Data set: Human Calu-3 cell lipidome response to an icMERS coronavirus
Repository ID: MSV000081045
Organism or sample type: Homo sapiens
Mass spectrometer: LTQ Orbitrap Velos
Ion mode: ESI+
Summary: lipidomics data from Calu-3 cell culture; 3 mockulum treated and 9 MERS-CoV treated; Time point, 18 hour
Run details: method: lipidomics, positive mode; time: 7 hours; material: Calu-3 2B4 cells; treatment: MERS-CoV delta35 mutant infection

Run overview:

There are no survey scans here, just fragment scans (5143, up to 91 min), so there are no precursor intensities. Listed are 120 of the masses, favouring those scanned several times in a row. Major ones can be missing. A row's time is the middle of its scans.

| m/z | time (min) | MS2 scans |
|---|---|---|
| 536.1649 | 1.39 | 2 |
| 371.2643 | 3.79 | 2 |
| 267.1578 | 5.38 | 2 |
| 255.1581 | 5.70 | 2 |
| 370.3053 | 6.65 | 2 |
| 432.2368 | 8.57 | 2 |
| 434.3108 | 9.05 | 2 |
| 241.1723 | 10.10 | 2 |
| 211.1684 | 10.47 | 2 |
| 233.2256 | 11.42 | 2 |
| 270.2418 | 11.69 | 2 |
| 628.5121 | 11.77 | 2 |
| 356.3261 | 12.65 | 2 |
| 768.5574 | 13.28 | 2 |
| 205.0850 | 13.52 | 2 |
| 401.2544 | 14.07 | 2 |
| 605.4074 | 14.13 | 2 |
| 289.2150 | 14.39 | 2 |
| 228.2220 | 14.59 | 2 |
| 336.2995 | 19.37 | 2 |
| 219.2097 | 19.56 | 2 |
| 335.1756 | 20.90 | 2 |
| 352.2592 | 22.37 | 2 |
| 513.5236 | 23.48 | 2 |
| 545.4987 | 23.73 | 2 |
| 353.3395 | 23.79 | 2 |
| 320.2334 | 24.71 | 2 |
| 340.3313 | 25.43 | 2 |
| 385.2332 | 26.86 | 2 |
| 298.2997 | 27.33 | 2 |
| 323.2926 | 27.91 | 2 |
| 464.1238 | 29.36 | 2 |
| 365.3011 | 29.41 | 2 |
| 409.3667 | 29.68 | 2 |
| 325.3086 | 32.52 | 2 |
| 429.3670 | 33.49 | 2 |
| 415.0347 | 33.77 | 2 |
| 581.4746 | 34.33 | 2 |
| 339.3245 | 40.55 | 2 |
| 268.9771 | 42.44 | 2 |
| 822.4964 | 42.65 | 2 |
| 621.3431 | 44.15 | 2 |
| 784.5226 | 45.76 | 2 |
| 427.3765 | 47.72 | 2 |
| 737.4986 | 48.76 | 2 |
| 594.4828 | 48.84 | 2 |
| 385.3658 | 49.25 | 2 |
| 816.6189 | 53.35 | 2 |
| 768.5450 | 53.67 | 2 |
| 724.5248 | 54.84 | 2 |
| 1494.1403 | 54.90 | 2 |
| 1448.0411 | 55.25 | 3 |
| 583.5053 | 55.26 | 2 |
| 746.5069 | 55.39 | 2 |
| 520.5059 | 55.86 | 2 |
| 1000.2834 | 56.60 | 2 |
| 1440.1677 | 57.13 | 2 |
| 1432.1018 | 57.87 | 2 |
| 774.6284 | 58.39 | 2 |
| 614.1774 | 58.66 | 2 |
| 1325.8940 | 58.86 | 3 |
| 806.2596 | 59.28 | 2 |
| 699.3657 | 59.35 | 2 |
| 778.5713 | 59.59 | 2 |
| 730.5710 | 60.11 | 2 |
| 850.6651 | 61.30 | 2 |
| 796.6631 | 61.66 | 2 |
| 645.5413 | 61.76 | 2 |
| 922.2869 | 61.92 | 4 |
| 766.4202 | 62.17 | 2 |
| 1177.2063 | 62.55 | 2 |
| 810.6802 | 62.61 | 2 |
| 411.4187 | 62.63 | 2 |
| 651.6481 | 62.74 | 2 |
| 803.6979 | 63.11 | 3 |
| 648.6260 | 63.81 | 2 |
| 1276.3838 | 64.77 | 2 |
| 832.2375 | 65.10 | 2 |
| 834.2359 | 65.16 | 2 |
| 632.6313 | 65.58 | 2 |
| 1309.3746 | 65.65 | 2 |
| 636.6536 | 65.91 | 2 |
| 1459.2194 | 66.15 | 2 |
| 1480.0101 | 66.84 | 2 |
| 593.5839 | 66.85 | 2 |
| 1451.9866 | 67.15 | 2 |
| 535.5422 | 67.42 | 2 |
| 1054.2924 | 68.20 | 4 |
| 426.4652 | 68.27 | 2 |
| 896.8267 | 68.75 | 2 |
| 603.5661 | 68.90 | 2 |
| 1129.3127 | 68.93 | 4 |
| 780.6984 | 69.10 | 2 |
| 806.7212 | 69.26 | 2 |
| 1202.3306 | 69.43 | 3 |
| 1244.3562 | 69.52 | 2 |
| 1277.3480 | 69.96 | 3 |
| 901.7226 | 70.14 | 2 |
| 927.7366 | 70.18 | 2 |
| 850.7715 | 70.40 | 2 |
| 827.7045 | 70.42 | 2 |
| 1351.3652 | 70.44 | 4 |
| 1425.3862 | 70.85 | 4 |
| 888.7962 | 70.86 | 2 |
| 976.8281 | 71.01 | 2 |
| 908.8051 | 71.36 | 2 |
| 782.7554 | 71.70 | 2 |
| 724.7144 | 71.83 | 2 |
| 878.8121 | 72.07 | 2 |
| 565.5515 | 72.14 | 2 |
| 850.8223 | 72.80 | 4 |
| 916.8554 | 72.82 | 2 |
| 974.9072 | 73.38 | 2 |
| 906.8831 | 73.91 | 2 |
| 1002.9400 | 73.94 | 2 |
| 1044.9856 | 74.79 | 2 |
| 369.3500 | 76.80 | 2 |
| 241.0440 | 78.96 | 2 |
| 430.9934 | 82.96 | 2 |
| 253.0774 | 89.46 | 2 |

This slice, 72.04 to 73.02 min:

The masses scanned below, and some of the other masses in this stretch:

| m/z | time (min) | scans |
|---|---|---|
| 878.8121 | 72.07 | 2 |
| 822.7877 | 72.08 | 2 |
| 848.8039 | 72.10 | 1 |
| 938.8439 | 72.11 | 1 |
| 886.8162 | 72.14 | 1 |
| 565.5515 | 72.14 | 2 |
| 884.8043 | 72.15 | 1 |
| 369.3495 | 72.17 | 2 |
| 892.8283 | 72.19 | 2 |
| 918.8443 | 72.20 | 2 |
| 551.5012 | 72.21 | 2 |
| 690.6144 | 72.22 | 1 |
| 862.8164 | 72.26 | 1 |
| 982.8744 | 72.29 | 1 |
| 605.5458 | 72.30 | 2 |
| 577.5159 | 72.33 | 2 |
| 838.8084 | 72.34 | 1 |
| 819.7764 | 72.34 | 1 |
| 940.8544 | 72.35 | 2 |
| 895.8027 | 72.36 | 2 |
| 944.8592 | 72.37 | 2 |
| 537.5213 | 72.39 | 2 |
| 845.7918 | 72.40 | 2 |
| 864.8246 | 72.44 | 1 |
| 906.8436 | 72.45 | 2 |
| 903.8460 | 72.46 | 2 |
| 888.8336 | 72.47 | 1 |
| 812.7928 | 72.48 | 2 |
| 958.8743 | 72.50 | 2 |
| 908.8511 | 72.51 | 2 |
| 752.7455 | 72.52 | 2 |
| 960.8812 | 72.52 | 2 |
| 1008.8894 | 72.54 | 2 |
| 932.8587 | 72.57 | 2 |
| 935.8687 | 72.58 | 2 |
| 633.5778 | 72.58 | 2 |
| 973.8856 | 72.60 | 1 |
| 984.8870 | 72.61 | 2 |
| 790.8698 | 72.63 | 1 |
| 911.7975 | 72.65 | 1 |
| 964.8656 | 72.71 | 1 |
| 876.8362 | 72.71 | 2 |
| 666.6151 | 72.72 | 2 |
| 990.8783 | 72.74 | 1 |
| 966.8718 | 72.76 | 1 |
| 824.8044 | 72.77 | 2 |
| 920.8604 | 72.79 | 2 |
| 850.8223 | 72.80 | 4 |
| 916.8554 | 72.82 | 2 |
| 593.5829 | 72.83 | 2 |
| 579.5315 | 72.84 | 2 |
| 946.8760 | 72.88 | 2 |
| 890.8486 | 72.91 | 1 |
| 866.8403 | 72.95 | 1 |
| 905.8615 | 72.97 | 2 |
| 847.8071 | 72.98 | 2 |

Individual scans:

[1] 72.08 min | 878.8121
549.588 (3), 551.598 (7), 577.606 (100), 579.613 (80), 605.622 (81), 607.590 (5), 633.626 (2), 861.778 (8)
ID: Best ion formula, uncertain: C55H108NO6+. This scan alone may not settle the call.

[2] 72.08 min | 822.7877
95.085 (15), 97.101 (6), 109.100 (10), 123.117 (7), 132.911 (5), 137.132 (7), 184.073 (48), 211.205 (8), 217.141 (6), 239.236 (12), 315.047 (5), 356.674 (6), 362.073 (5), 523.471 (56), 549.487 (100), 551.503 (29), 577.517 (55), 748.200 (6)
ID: Small ions: 137.132 C10H17+, 123.117 C9H15+, 97.101 C7H13+, 95.085 C7H11+.

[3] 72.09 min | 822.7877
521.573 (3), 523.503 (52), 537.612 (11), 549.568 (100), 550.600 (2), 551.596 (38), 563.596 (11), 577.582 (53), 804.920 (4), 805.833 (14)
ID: Best ion formula, uncertain: C52H104NO5+. This scan alone may not settle the call.

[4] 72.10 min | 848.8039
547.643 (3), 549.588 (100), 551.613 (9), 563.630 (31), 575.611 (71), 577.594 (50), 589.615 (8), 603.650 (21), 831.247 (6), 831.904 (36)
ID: Best ion formula, uncertain: C54H106NO5+. This scan alone may not settle the call.

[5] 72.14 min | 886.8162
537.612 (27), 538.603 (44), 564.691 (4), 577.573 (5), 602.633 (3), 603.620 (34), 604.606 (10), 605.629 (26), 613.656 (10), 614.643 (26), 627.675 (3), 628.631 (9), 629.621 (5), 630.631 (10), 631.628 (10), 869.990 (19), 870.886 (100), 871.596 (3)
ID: Best ion formula, uncertain: C57H108NO5+. This scan alone may not settle the call.

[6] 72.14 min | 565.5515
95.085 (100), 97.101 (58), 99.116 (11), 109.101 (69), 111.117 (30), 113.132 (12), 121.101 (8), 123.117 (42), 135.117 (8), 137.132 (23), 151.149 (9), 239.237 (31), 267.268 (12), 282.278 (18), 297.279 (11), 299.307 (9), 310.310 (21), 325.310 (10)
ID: Small ions: 151.149 C11H19+, 137.132 C10H17+, 135.117 C10H15+, 123.117 C9H15+, 121.101 C9H13+, 113.132 C8H17+, 111.117 C8H15+, 109.101 C8H13+, 99.116 C7H15+, 97.101 C7H13+, 95.085 C7H11+. Ranked ion formulas (unconfirmed): C37H73O3+ 0.43.

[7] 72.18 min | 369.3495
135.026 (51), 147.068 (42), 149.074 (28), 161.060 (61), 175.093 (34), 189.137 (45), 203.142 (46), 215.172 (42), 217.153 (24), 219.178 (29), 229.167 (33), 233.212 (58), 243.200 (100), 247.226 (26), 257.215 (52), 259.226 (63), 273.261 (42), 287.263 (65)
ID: The ion is C27H45+. This scan alone may not settle the call. Some main peaks are unassigned, so the spectrum may be mixed.

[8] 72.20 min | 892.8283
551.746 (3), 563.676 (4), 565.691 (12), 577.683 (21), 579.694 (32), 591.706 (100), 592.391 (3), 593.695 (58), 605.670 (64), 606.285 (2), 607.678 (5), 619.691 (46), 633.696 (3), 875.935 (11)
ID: Best ion formula, uncertain: C56H110NO6+. This scan alone may not settle the call.

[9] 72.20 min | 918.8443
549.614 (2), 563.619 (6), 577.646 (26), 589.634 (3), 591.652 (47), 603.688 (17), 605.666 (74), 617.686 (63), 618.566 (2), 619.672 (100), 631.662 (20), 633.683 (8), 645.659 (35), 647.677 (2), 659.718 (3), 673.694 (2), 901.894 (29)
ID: The ion is C58H112NO6+. This scan alone may not settle the call.

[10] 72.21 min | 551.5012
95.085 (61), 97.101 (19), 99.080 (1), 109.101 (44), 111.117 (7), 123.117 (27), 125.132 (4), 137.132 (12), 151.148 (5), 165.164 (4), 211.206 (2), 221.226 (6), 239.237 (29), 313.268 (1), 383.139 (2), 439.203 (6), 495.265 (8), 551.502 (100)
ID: The ion is C35H67O4+. Confidence 1.00. Class: Glycerolipids.
Peak assignments: 95.085 = C7H11+; 97.101 = C7H13+; 109.101 = C8H13+; 111.117 = C8H15+; 123.117 = C9H15+; 125.132 = C9H17+; 137.132 = C10H17+; 151.148 = C11H19+; 165.164 = C12H21+; 221.226 = C16H29+; 239.237 = C16H31O+; 551.502 = C35H67O4+ precursor

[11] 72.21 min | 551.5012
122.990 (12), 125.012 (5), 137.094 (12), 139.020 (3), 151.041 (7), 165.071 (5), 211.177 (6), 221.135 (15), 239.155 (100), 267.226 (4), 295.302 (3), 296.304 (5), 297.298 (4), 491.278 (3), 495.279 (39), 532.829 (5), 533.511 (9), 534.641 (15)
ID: The ion is C35H67O4+. This scan alone may not settle the call.

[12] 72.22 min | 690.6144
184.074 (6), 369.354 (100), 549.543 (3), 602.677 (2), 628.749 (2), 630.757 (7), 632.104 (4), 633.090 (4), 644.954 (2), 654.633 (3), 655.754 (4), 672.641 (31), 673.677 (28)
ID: Fragments are those of a cholesteryl ester. Mass fits CE 20:4, C47H76O2, as [M+NH4]+.

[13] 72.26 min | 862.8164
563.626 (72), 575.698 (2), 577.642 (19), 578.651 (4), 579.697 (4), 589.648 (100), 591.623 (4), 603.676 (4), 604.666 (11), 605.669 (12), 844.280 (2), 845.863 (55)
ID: Best ion formula, uncertain: C55H108NO5+. This scan alone may not settle the call.

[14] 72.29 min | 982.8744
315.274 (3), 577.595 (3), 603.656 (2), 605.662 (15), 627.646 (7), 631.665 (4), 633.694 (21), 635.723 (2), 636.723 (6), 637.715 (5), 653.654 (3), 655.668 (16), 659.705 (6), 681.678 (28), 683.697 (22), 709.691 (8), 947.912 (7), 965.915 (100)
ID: Best ion formula, uncertain: C63H116NO6+. This scan alone may not settle the call.

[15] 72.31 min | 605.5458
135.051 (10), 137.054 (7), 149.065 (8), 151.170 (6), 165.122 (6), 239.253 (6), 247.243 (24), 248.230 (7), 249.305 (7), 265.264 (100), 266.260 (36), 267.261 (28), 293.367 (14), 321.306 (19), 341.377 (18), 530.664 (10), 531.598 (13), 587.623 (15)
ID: The ion is C39H73O4+. This scan alone may not settle the call.

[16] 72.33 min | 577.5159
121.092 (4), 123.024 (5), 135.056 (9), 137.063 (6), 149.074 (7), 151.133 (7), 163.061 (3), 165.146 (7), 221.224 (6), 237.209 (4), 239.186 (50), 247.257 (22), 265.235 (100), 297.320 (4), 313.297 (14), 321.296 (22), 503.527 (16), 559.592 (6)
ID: The ion is C37H69O4+. This scan alone may not settle the call. Some main peaks are unassigned, so the spectrum may be mixed.

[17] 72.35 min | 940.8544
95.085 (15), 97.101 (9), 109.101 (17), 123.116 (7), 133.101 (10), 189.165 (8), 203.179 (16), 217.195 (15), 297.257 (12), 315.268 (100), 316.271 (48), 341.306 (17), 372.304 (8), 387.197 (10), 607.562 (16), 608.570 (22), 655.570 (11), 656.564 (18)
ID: Small ions: 133.101 C10H13+, 123.116 C9H15+, 109.101 C8H13+, 97.101 C7H13+, 95.085 C7H11+.

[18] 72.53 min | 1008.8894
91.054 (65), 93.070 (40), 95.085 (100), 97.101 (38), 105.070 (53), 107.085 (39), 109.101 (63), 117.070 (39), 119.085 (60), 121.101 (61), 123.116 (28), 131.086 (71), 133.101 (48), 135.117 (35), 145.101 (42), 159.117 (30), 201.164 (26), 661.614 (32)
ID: Ion C65H118NO6+, likely [M+NH4]+ of C65H114O6; structure open. Confidence 0.99. Class: Glycerolipids.
Peak assignments: 91.054 = C7H7+; 93.070 = C7H9+; 95.085 = C7H11+; 97.101 = C7H13+; 105.070 = C8H9+; 107.085 = C8H11+; 109.101 = C8H13+; 117.070 = C9H9+; 119.085 = C9H11+; 121.101 = C9H13+; 123.116 = C9H15+; 131.086 = C10H11+; 133.101 = C10H13+; 135.117 = C10H15+; 145.101 = C11H13+; 159.117 = C12H15+; 201.164 = C15H21+; 661.614 = C43H81O4+

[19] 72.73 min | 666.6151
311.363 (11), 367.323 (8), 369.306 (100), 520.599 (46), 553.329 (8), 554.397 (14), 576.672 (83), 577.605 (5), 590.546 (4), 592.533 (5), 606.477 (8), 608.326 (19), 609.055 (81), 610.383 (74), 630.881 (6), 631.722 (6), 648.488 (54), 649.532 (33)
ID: Best ion formula, uncertain: C45H80NO2+. This scan alone may not settle the call.

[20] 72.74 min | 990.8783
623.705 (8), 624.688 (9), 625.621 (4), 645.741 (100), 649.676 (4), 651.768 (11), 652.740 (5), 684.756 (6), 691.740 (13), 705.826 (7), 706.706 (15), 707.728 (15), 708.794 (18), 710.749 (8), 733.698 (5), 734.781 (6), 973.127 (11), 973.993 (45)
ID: Best ion formula, uncertain: C65H116NO5+. This scan alone may not settle the call.

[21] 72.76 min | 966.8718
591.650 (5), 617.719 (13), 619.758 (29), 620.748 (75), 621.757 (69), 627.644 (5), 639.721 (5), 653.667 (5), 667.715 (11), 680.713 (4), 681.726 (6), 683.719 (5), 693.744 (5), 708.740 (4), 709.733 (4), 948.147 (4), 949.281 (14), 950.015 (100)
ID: Best ion formula, uncertain: C63H114NO5+. What was isolated is the M+2 isotope of that ion.

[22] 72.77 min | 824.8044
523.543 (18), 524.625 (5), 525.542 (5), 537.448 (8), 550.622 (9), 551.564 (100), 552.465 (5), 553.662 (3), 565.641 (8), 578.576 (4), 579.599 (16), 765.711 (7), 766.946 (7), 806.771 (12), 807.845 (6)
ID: Best ion formula, uncertain: C52H106NO5+. This scan alone may not settle the call. Confidence 0.75.
Peak assignments: 523.543 = C35H71O2+

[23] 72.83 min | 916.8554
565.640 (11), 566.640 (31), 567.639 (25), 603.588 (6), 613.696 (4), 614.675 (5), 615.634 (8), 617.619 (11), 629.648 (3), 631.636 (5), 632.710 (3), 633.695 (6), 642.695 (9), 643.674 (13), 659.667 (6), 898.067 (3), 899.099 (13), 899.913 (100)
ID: Best ion formula, uncertain: C59H112NO5+. What was isolated is the M+2 isotope of that ion.

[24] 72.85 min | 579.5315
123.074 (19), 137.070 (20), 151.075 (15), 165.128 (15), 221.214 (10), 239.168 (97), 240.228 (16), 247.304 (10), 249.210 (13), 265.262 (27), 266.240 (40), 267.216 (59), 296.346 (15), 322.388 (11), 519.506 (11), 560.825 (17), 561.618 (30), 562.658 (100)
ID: The ion is C37H71O4+. This scan alone may not settle the call.

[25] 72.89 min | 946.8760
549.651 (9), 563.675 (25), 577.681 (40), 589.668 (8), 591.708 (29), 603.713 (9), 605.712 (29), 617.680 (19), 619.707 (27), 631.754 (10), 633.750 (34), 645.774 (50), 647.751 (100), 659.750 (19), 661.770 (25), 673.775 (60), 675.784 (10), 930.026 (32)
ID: Best ion formula, uncertain: C60H116NO6+.

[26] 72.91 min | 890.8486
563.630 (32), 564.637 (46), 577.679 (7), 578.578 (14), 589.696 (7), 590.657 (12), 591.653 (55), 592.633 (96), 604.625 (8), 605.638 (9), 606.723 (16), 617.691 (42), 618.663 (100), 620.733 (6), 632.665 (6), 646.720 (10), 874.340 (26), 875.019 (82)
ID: Best ion formula, uncertain: C57H112NO5+. This scan alone may not settle the call.

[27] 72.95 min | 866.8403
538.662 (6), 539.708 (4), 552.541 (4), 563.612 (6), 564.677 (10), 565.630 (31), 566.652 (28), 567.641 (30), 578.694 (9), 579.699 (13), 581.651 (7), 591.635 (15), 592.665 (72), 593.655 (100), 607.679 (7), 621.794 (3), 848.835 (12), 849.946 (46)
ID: Best ion formula, uncertain: C55H110NO5+. What was isolated is the M+2 isotope of that ion.

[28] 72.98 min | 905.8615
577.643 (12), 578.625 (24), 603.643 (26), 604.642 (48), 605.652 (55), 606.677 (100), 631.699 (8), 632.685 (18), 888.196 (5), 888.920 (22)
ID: Best ion formula, uncertain: C57H113N2O5+. This ion alone may not settle the call. Confidence 0.54.
Peak assignments: 578.625 = C39H80NO+; 603.643 = C42H83O+

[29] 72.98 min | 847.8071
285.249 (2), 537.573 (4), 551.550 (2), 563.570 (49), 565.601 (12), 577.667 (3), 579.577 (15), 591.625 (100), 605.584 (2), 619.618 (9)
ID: Best ion formula, uncertain: C55H107O5+. This scan alone may not settle the call.

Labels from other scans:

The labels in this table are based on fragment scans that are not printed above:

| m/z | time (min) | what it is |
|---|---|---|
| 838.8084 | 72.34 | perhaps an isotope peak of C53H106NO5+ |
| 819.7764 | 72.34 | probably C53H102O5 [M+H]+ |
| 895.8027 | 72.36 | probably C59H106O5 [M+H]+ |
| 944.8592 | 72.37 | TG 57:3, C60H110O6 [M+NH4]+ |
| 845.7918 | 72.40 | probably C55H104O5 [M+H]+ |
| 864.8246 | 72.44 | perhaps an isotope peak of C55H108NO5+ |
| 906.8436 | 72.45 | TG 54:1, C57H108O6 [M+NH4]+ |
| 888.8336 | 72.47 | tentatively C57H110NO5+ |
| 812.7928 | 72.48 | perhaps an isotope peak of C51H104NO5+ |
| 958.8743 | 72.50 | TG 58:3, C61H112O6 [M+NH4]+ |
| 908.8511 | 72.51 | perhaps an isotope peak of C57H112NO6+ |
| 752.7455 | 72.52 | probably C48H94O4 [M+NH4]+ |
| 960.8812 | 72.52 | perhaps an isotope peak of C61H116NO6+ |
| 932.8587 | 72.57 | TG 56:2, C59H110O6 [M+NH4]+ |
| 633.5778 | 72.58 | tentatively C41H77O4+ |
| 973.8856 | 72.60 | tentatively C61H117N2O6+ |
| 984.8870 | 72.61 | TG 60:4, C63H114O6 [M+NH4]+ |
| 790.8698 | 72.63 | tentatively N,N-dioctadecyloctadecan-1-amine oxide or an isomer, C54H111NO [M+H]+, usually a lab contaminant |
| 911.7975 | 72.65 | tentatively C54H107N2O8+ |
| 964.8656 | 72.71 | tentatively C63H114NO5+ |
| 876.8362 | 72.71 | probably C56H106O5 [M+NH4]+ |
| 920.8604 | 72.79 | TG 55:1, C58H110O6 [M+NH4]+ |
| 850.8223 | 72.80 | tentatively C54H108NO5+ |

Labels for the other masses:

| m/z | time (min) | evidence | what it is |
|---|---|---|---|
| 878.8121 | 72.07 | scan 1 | tentatively C55H108NO6+ |
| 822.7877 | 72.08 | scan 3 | tentatively C52H104NO5+ |
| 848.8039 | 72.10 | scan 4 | tentatively C54H106NO5+ |
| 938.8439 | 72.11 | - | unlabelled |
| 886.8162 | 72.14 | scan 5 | tentatively C57H108NO5+ |
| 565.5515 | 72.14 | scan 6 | unlabelled |
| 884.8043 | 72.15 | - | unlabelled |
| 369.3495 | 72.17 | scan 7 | probably C27H45+ (the spectrum may be mixed) |
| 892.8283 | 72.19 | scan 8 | tentatively C56H110NO6+ |
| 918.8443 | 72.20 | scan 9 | probably C58H112NO6+ |
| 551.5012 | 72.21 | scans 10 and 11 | C35H67O4+ |
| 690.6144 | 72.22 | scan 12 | CE 20:4, C47H76O2 [M+NH4]+ |
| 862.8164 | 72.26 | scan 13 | tentatively C55H108NO5+ |
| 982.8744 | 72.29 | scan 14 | tentatively C63H116NO6+ |
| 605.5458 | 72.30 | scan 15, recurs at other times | probably C39H73O4+ (perhaps background, or a peak's tail) |
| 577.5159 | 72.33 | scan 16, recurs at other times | probably C37H69O4+ (the spectrum may be mixed) (perhaps background, or a peak's tail) |
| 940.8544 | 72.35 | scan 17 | unlabelled |
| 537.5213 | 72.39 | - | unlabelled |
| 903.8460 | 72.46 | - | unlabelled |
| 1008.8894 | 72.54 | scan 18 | probably C65H114O6 [M+NH4]+ |
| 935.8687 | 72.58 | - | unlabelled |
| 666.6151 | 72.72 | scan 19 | tentatively C45H80NO2+ |
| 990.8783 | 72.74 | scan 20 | tentatively C65H116NO5+ |
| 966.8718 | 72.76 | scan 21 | perhaps an isotope peak of C63H114NO5+ |
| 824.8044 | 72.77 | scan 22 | tentatively C52H106NO5+ |
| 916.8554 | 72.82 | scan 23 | perhaps an isotope peak of C59H112NO5+ |
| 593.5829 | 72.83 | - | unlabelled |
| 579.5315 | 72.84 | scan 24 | probably C37H71O4+ |
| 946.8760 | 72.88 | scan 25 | tentatively C60H116NO6+ |
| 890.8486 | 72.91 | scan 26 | tentatively C57H112NO5+ |
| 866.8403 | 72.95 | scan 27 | perhaps an isotope peak of C55H110NO5+ |
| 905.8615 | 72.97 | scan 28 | tentatively C57H113N2O5+ |
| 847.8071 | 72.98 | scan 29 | tentatively C55H107O5+ |